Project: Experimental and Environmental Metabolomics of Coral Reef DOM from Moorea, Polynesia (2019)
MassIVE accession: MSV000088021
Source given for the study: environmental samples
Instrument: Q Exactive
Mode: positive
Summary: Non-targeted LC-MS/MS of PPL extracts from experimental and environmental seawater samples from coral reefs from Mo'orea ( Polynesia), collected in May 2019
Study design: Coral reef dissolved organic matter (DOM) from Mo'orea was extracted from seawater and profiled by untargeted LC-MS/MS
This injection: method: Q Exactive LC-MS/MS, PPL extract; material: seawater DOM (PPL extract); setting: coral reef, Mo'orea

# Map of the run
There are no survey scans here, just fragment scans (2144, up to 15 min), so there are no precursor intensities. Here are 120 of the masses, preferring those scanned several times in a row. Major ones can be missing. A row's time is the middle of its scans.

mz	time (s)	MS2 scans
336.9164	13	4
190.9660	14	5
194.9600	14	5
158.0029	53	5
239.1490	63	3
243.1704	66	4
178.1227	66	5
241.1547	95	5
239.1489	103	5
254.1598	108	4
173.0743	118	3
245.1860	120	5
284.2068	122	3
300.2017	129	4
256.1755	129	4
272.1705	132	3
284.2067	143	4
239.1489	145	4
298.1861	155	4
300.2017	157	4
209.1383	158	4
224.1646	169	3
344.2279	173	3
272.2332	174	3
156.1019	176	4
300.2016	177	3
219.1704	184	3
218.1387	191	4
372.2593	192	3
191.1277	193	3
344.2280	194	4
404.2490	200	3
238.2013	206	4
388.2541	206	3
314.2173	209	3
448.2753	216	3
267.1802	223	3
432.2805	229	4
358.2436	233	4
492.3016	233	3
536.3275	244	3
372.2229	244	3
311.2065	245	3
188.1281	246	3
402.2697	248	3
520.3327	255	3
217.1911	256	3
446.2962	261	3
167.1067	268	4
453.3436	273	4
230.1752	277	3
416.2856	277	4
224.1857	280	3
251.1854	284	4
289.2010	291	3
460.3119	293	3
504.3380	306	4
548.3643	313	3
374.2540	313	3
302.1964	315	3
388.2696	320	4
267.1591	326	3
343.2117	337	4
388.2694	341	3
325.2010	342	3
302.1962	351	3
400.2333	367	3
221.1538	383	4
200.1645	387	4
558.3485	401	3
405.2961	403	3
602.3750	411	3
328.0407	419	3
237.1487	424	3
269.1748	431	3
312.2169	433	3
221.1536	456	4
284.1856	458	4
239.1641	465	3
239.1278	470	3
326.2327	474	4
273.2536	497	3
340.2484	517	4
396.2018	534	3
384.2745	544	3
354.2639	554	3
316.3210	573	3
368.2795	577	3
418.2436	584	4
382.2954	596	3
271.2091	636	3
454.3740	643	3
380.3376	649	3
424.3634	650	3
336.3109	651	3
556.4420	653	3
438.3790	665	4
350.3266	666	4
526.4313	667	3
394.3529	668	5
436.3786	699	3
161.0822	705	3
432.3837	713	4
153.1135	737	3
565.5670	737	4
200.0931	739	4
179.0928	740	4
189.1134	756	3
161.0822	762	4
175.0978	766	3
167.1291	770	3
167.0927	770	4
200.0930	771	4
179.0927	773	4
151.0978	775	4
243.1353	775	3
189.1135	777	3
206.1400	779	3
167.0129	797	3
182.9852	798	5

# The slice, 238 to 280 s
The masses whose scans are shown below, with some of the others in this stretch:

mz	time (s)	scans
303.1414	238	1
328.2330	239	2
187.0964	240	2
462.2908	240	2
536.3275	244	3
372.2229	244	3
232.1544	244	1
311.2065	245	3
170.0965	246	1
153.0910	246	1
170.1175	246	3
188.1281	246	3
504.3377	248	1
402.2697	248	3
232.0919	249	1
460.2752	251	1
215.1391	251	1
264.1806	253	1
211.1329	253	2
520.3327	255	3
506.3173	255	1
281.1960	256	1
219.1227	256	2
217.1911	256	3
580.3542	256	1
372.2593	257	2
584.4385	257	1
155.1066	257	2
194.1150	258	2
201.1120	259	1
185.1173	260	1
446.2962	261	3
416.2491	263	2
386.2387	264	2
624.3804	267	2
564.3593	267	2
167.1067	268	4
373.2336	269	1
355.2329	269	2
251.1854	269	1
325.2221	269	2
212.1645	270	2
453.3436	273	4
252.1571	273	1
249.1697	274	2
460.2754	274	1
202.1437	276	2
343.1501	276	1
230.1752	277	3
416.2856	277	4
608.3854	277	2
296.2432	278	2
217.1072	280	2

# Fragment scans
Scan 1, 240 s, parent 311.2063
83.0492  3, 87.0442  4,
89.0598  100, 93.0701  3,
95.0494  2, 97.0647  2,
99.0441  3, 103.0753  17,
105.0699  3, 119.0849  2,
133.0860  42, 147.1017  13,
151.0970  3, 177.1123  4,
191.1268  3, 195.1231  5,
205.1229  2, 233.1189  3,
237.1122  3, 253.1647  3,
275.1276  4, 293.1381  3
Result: Likely formula C14H30O7 ([M+H]+, ion C14H31O7+). Estimated probability 0.81.

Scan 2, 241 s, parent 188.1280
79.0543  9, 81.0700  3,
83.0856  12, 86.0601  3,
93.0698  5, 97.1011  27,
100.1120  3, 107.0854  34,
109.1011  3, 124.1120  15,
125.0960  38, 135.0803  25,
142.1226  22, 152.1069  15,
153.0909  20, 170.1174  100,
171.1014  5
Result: [M+H]+ of C9H17NO3; best candidate, uncertain: 9-amino-9-oxononanoic acid, NC(=O)CCCCCCCC(=O)O. Estimated probability 0.53. Likely class: Fatty Acyls.
Structure candidates for C9H17NO3 [M+H]+, most likely first:
9-amino-9-oxononanoic acid, NC(=O)CCCCCCCC(=O)O: 0.53
8-amino-7-oxononanoic acid, CC(N)C(=O)CCCCCC(=O)O: 0.07
8-amino-2-methyl-8-oxooctanoic acid, CC(CCCCCC(N)=O)C(=O)O: 0.05
other: 0.35

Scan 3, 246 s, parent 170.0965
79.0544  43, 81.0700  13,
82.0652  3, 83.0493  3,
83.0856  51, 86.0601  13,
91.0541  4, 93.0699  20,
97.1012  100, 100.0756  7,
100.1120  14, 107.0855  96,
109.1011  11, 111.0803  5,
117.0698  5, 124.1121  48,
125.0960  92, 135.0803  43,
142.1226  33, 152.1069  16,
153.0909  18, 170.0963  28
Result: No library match. No confident formula. Low-mass fragments fit 117.0698 C9H9+.

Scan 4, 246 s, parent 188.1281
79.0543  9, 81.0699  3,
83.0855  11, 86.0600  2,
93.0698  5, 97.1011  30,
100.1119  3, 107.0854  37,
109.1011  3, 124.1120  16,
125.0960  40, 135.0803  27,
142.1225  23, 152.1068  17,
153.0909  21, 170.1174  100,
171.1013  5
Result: [M+H]+ of C9H17NO3; best candidate, uncertain: 9-amino-9-oxononanoic acid, NC(=O)CCCCCCCC(=O)O. Estimated probability 0.53.
Structure candidates for C9H17NO3 [M+H]+, most likely first:
9-amino-9-oxononanoic acid, NC(=O)CCCCCCCC(=O)O: 0.53
8-amino-7-oxononanoic acid, CC(N)C(=O)CCCCCC(=O)O: 0.07
8-amino-2-methyl-8-oxooctanoic acid, CC(CCCCCC(N)=O)C(=O)O: 0.05
other: 0.35

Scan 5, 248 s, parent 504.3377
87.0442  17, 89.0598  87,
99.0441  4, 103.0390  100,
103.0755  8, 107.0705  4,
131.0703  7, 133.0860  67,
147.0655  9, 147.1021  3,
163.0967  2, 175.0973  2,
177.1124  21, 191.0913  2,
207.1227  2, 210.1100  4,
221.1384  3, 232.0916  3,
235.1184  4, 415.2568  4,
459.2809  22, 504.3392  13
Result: Likely formula C22H46O11 ([M+NH4]+, ion C22H50NO11+). Estimated probability 0.76. Likely class: Organooxygen compounds.

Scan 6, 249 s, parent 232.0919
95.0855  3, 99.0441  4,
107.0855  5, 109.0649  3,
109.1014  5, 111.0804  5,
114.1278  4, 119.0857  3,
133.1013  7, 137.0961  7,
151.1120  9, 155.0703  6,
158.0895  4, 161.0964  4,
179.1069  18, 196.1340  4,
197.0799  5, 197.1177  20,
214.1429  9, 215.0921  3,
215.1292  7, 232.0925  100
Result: Elutes with scan 2, and the two masses fit one molecule, C9H17NO3, as [M+H]+ there and [M+2Na-H]+ here. From this scan alone: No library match. No confident formula. Low-mass fragments fit 119.0857 C9H11+, 99.0441 C5H7O2+.

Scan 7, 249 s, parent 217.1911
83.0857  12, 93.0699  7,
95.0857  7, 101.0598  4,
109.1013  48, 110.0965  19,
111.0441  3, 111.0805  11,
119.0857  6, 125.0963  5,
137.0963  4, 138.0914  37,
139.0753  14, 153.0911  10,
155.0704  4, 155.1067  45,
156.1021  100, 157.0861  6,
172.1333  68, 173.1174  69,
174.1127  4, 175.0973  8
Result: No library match. No confident formula. Neutral losses: C2H7N to 172.1333. Low-mass fragments fit 172.1333 C9H18NO2+, 109.1013 C8H13+, 95.0857 C7H11+, 83.0857 C6H11+.

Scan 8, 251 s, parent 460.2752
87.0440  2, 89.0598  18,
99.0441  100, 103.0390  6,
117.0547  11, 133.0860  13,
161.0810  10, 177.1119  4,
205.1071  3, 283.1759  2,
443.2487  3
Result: Likely formula C19H38O11 ([M+NH4]+, ion C19H42NO11+). Estimated probability 0.89.

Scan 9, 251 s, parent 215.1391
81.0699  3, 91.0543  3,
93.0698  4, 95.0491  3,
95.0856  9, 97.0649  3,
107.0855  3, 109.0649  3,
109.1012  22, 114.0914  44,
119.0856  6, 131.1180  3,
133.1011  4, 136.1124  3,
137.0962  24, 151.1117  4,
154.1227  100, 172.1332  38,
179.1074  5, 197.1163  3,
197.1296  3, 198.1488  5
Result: Likely formula C10H18N2O3 ([M+H]+, ion C10H19N2O3+). Estimated probability 0.91.
Structure candidates for C10H18N2O3 [M+H]+, most likely first:
Dethiobiotin, CC1NC(=O)NC1CCCCCC(=O)O: 0.33
2-[1-[(carbamoylamino)methyl]cyclohexyl]acetic acid, NC(=O)NCC1(CC(=O)O)CCCCC1: 0.04
other: 0.63

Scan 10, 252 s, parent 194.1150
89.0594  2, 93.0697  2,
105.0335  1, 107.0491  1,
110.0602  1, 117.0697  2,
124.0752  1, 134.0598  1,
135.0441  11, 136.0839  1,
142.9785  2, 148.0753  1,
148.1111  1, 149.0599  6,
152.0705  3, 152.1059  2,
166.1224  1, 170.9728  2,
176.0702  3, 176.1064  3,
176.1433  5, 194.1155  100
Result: Best ion formula, uncertain: C9H17NNaO2+. This spectrum alone may not be enough to confirm it.

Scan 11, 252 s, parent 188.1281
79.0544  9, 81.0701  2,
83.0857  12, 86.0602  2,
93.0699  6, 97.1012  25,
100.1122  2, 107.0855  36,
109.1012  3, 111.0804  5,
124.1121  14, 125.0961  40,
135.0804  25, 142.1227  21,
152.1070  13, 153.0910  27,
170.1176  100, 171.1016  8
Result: [M+H]+ of C9H17NO3; best candidate, uncertain: 9-amino-9-oxononanoic acid, NC(=O)CCCCCCCC(=O)O. Estimated probability 0.53. Likely class: Fatty Acyls.
Structure candidates for C9H17NO3 [M+H]+, most likely first:
9-amino-9-oxononanoic acid, NC(=O)CCCCCCCC(=O)O: 0.53
8-amino-7-oxononanoic acid, CC(N)C(=O)CCCCCC(=O)O: 0.07
8-amino-2-methyl-8-oxooctanoic acid, CC(CCCCCC(N)=O)C(=O)O: 0.05
other: 0.35

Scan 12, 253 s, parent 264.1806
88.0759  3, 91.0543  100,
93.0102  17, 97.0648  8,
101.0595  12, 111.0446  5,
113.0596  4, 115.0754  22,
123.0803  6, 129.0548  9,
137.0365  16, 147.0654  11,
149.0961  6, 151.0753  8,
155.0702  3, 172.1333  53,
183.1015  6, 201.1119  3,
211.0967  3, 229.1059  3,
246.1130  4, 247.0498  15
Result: Best ion formula, uncertain: C12H26NO5+. A better scan would help confirm this. Estimated probability 0.74.

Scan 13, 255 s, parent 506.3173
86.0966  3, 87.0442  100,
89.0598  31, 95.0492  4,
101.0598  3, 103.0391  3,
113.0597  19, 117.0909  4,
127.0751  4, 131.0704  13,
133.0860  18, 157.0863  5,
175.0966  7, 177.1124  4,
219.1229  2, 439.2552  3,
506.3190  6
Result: Best ion formula, uncertain: C21H48NO12+. Estimated probability 0.69. Likely class: Organooxygen compounds.
Structure candidates for C21H44O12 [M+NH4]+, most likely first:
OCCOCCOCC(COCCOCCO)(COCCOCCO)COCCOCCO: 0.10
COC(O)COCCOCCOCCOCCOCCOCCOCCOCCOCCO: 0.05
other: 0.85

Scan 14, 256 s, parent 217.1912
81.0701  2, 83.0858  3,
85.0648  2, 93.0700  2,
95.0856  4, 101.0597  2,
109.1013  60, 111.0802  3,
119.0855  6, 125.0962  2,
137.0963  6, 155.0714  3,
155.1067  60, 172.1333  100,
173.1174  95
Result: Possibly a dimer of the ion at 109.1013. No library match. No confident formula. Neutral losses: C2H7N to 172.1333. Low-mass fragments fit 172.1333 C9H18NO2+, 109.1013 C8H13+.

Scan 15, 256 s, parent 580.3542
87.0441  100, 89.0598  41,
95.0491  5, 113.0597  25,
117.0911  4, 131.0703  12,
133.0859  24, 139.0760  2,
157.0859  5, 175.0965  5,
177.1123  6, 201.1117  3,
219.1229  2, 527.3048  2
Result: Best ion formula, uncertain: C24H54NO14+. Estimated probability 0.66. Likely class: Organooxygen compounds.
Structure candidates for C24H50O14 [M+NH4]+, most likely first:
OCCOCCOCCOCCOCCOCCOCCOCCOCCOCCOCCOCCOO: 0.20
OCCOCCOCCOCCOCCOCCOOCCOCCOCCOCCOCCOCCO: 0.04
other: 0.76

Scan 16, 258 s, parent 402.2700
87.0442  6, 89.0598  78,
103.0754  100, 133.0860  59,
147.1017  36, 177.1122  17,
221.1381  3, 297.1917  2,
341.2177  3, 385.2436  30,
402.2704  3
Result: [M+NH4]+ of C17H36O9, probably COCCOCCOCCOCCOCCOCCOCCOCCO. Estimated probability 0.77. Likely class: Organooxygen compounds.
Structure candidates for C17H36O9 [M+NH4]+, most likely first:
COCCOCCOCCOCCOCCOCCOCCOCCO: 0.77
other: 0.23

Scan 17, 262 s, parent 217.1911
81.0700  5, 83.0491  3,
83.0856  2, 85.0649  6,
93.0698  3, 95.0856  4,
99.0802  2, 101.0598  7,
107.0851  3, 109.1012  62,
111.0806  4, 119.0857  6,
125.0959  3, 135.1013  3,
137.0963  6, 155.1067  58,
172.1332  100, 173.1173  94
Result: Possibly a dimer of the ion at 109.1012. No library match. No confident formula. Neutral losses: C2H7N to 172.1332. Low-mass fragments fit 172.1332 C9H18NO2+, 109.1012 C8H13+, 101.0598 C5H9O2+, 85.0649 C5H9O+, 81.0700 C6H9+.

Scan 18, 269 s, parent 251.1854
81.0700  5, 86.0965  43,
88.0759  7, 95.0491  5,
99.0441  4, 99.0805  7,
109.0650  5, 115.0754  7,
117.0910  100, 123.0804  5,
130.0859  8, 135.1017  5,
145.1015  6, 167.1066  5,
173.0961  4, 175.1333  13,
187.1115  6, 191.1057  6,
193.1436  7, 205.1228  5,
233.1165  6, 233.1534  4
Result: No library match. No confident formula. Low-mass fragments fit 117.0910 C6H13O2+, 88.0759 C4H10NO+, 86.0965 C5H12N+. Often a marker: 86.0965 (leucine or isoleucine immonium); isomers are possible.

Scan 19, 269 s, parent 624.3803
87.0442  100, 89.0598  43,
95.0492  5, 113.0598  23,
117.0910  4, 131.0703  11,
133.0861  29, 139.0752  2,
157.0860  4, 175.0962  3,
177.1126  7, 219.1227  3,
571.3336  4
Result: Best ion formula, uncertain: C26H58NO15+. Another ion of the same compound would help confirm this. Estimated probability 0.82.

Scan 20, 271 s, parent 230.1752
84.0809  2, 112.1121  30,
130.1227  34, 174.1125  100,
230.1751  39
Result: [M+H]+ of C12H23NO3, probably Icaridin, CCC(C)OC(=O)N1CCCCC1CCO. Estimated probability 0.81. Likely class: Piperidines.
Structure candidates for C12H23NO3 [M+H]+, most likely first:
Icaridin, CCC(C)OC(=O)N1CCCCC1CCO: 0.81
other: 0.19

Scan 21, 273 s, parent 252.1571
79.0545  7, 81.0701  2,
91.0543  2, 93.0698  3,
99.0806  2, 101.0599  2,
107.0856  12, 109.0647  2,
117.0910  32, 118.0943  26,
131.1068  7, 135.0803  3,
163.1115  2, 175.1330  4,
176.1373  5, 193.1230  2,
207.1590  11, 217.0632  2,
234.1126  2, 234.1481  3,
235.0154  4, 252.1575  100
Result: Appears at about the same time as scan 20, and the two masses fit one molecule, C12H23NO3, as [M+H]+ there and [M+Na]+ here. The ion is then C12H23NNaO3+.

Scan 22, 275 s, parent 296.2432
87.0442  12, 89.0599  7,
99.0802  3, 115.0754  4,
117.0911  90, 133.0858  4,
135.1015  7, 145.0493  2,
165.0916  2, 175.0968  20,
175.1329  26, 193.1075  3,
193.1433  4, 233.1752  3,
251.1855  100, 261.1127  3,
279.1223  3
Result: [M+NH4]+ of C14H30O5; best candidate, uncertain: CCOCC(C)OCC(C)OCC(C)OCC(C)O. Estimated probability 0.60.
Structure candidates for C14H30O5 [M+NH4]+, most likely first:
CCOCC(C)OCC(C)OCC(C)OCC(C)O: 0.60
2-[2-[2-(2-ethoxypropoxy)propoxy]propoxy]propan-1-ol, CCOC(C)COC(C)COC(C)COC(C)CO: 0.06
other: 0.34

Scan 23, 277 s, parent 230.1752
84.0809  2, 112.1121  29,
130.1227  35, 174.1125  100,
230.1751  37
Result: [M+H]+ of C12H23NO3, probably Icaridin, CCC(C)OC(=O)N1CCCCC1CCO. Estimated probability 0.81. Likely class: Piperidines.
Structure candidates for C12H23NO3 [M+H]+, most likely first:
Icaridin, CCC(C)OC(=O)N1CCCCC1CCO: 0.81
other: 0.19

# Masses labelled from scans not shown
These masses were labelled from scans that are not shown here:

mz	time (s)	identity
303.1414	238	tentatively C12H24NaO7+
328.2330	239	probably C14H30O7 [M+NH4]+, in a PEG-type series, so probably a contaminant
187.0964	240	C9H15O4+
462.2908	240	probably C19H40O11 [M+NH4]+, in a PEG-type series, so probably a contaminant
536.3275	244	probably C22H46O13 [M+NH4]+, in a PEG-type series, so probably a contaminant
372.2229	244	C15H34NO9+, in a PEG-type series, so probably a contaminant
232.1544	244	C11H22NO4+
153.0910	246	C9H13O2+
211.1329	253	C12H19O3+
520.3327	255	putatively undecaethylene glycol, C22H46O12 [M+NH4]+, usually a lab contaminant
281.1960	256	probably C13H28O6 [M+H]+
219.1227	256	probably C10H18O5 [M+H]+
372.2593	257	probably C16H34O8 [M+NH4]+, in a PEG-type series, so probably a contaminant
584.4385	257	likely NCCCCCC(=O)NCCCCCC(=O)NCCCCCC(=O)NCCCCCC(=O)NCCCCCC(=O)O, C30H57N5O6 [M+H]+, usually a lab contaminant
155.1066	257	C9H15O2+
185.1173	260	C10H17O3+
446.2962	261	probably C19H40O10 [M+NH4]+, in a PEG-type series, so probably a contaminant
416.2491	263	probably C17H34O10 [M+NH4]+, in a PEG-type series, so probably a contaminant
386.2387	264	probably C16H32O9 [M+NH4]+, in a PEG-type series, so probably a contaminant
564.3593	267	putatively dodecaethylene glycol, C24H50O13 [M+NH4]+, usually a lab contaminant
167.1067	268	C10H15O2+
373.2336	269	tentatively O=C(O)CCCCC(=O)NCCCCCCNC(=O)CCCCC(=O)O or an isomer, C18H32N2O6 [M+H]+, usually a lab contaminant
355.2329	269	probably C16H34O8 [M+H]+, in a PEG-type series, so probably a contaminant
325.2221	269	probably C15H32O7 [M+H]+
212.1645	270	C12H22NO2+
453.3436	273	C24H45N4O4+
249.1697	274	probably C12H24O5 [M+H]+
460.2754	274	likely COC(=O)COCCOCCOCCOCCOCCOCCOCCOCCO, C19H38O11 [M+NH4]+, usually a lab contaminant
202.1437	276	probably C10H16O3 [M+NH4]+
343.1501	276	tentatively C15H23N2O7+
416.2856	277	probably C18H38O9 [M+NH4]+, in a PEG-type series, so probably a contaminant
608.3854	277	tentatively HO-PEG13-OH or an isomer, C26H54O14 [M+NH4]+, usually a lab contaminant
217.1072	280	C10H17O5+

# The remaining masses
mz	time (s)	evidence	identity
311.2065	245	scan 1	probably C14H30O7 [M+H]+, in a PEG-type series, so probably a contaminant
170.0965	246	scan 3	not assigned
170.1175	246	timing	probably [M+H-H2O]+ of the molecule that gives 188.1281 (tentatively 9-amino-9-oxononanoic acid)
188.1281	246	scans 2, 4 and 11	tentatively 9-amino-9-oxononanoic acid, C9H17NO3 [M+H]+
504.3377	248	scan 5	probably C22H46O11 [M+NH4]+, in a PEG-type series, so probably a contaminant
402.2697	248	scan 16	likely COCCOCCOCCOCCOCCOCCOCCOCCO, C17H36O9 [M+NH4]+, usually a lab contaminant
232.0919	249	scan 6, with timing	probably [M+2Na-H]+ of the molecule that gives 188.1281 (tentatively 9-amino-9-oxononanoic acid)
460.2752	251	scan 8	probably C19H38O11 [M+NH4]+, in a PEG-type series, so probably a contaminant
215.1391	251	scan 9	probably C10H18N2O3 [M+H]+
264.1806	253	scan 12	tentatively C12H26NO5+
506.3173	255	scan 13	tentatively C21H48NO12+, in a PEG-type series, so probably a contaminant
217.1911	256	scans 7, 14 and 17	not assigned
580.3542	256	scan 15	tentatively C24H54NO14+, in a PEG-type series, so probably a contaminant
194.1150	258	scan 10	tentatively C9H17NNaO2+
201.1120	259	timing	probably [M+H-H2O]+ of the molecule that gives 219.1227 (C10H18O5)
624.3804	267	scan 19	tentatively C26H58NO15+, in a PEG-type series, so probably a contaminant
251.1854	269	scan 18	not assigned
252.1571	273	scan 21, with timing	probably [M+Na]+ of the molecule that gives 230.1752 (likely Icaridin)
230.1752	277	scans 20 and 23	likely Icaridin, C12H23NO3 [M+H]+
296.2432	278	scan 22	tentatively CCOCC(C)OCC(C)OCC(C)OCC(C)O, C14H30O5 [M+NH4]+, usually a lab contaminant

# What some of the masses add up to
- At 246 s, 3 masses probably come from one molecule, tentatively 9-amino-9-oxononanoic acid (C9H17NO3): 188.1281 [M+H]+, 170.1175 [M+H-H2O]+ and 232.0919 [M+2Na-H]+.
- At 256 s, 2 masses probably come from one molecule, C10H18O5: 219.1227 [M+H]+ and 201.1120 [M+H-H2O]+.
- At 277 s, 2 masses probably come from one molecule, likely Icaridin (C12H23NO3): 230.1752 [M+H]+ and 252.1571 [M+Na]+.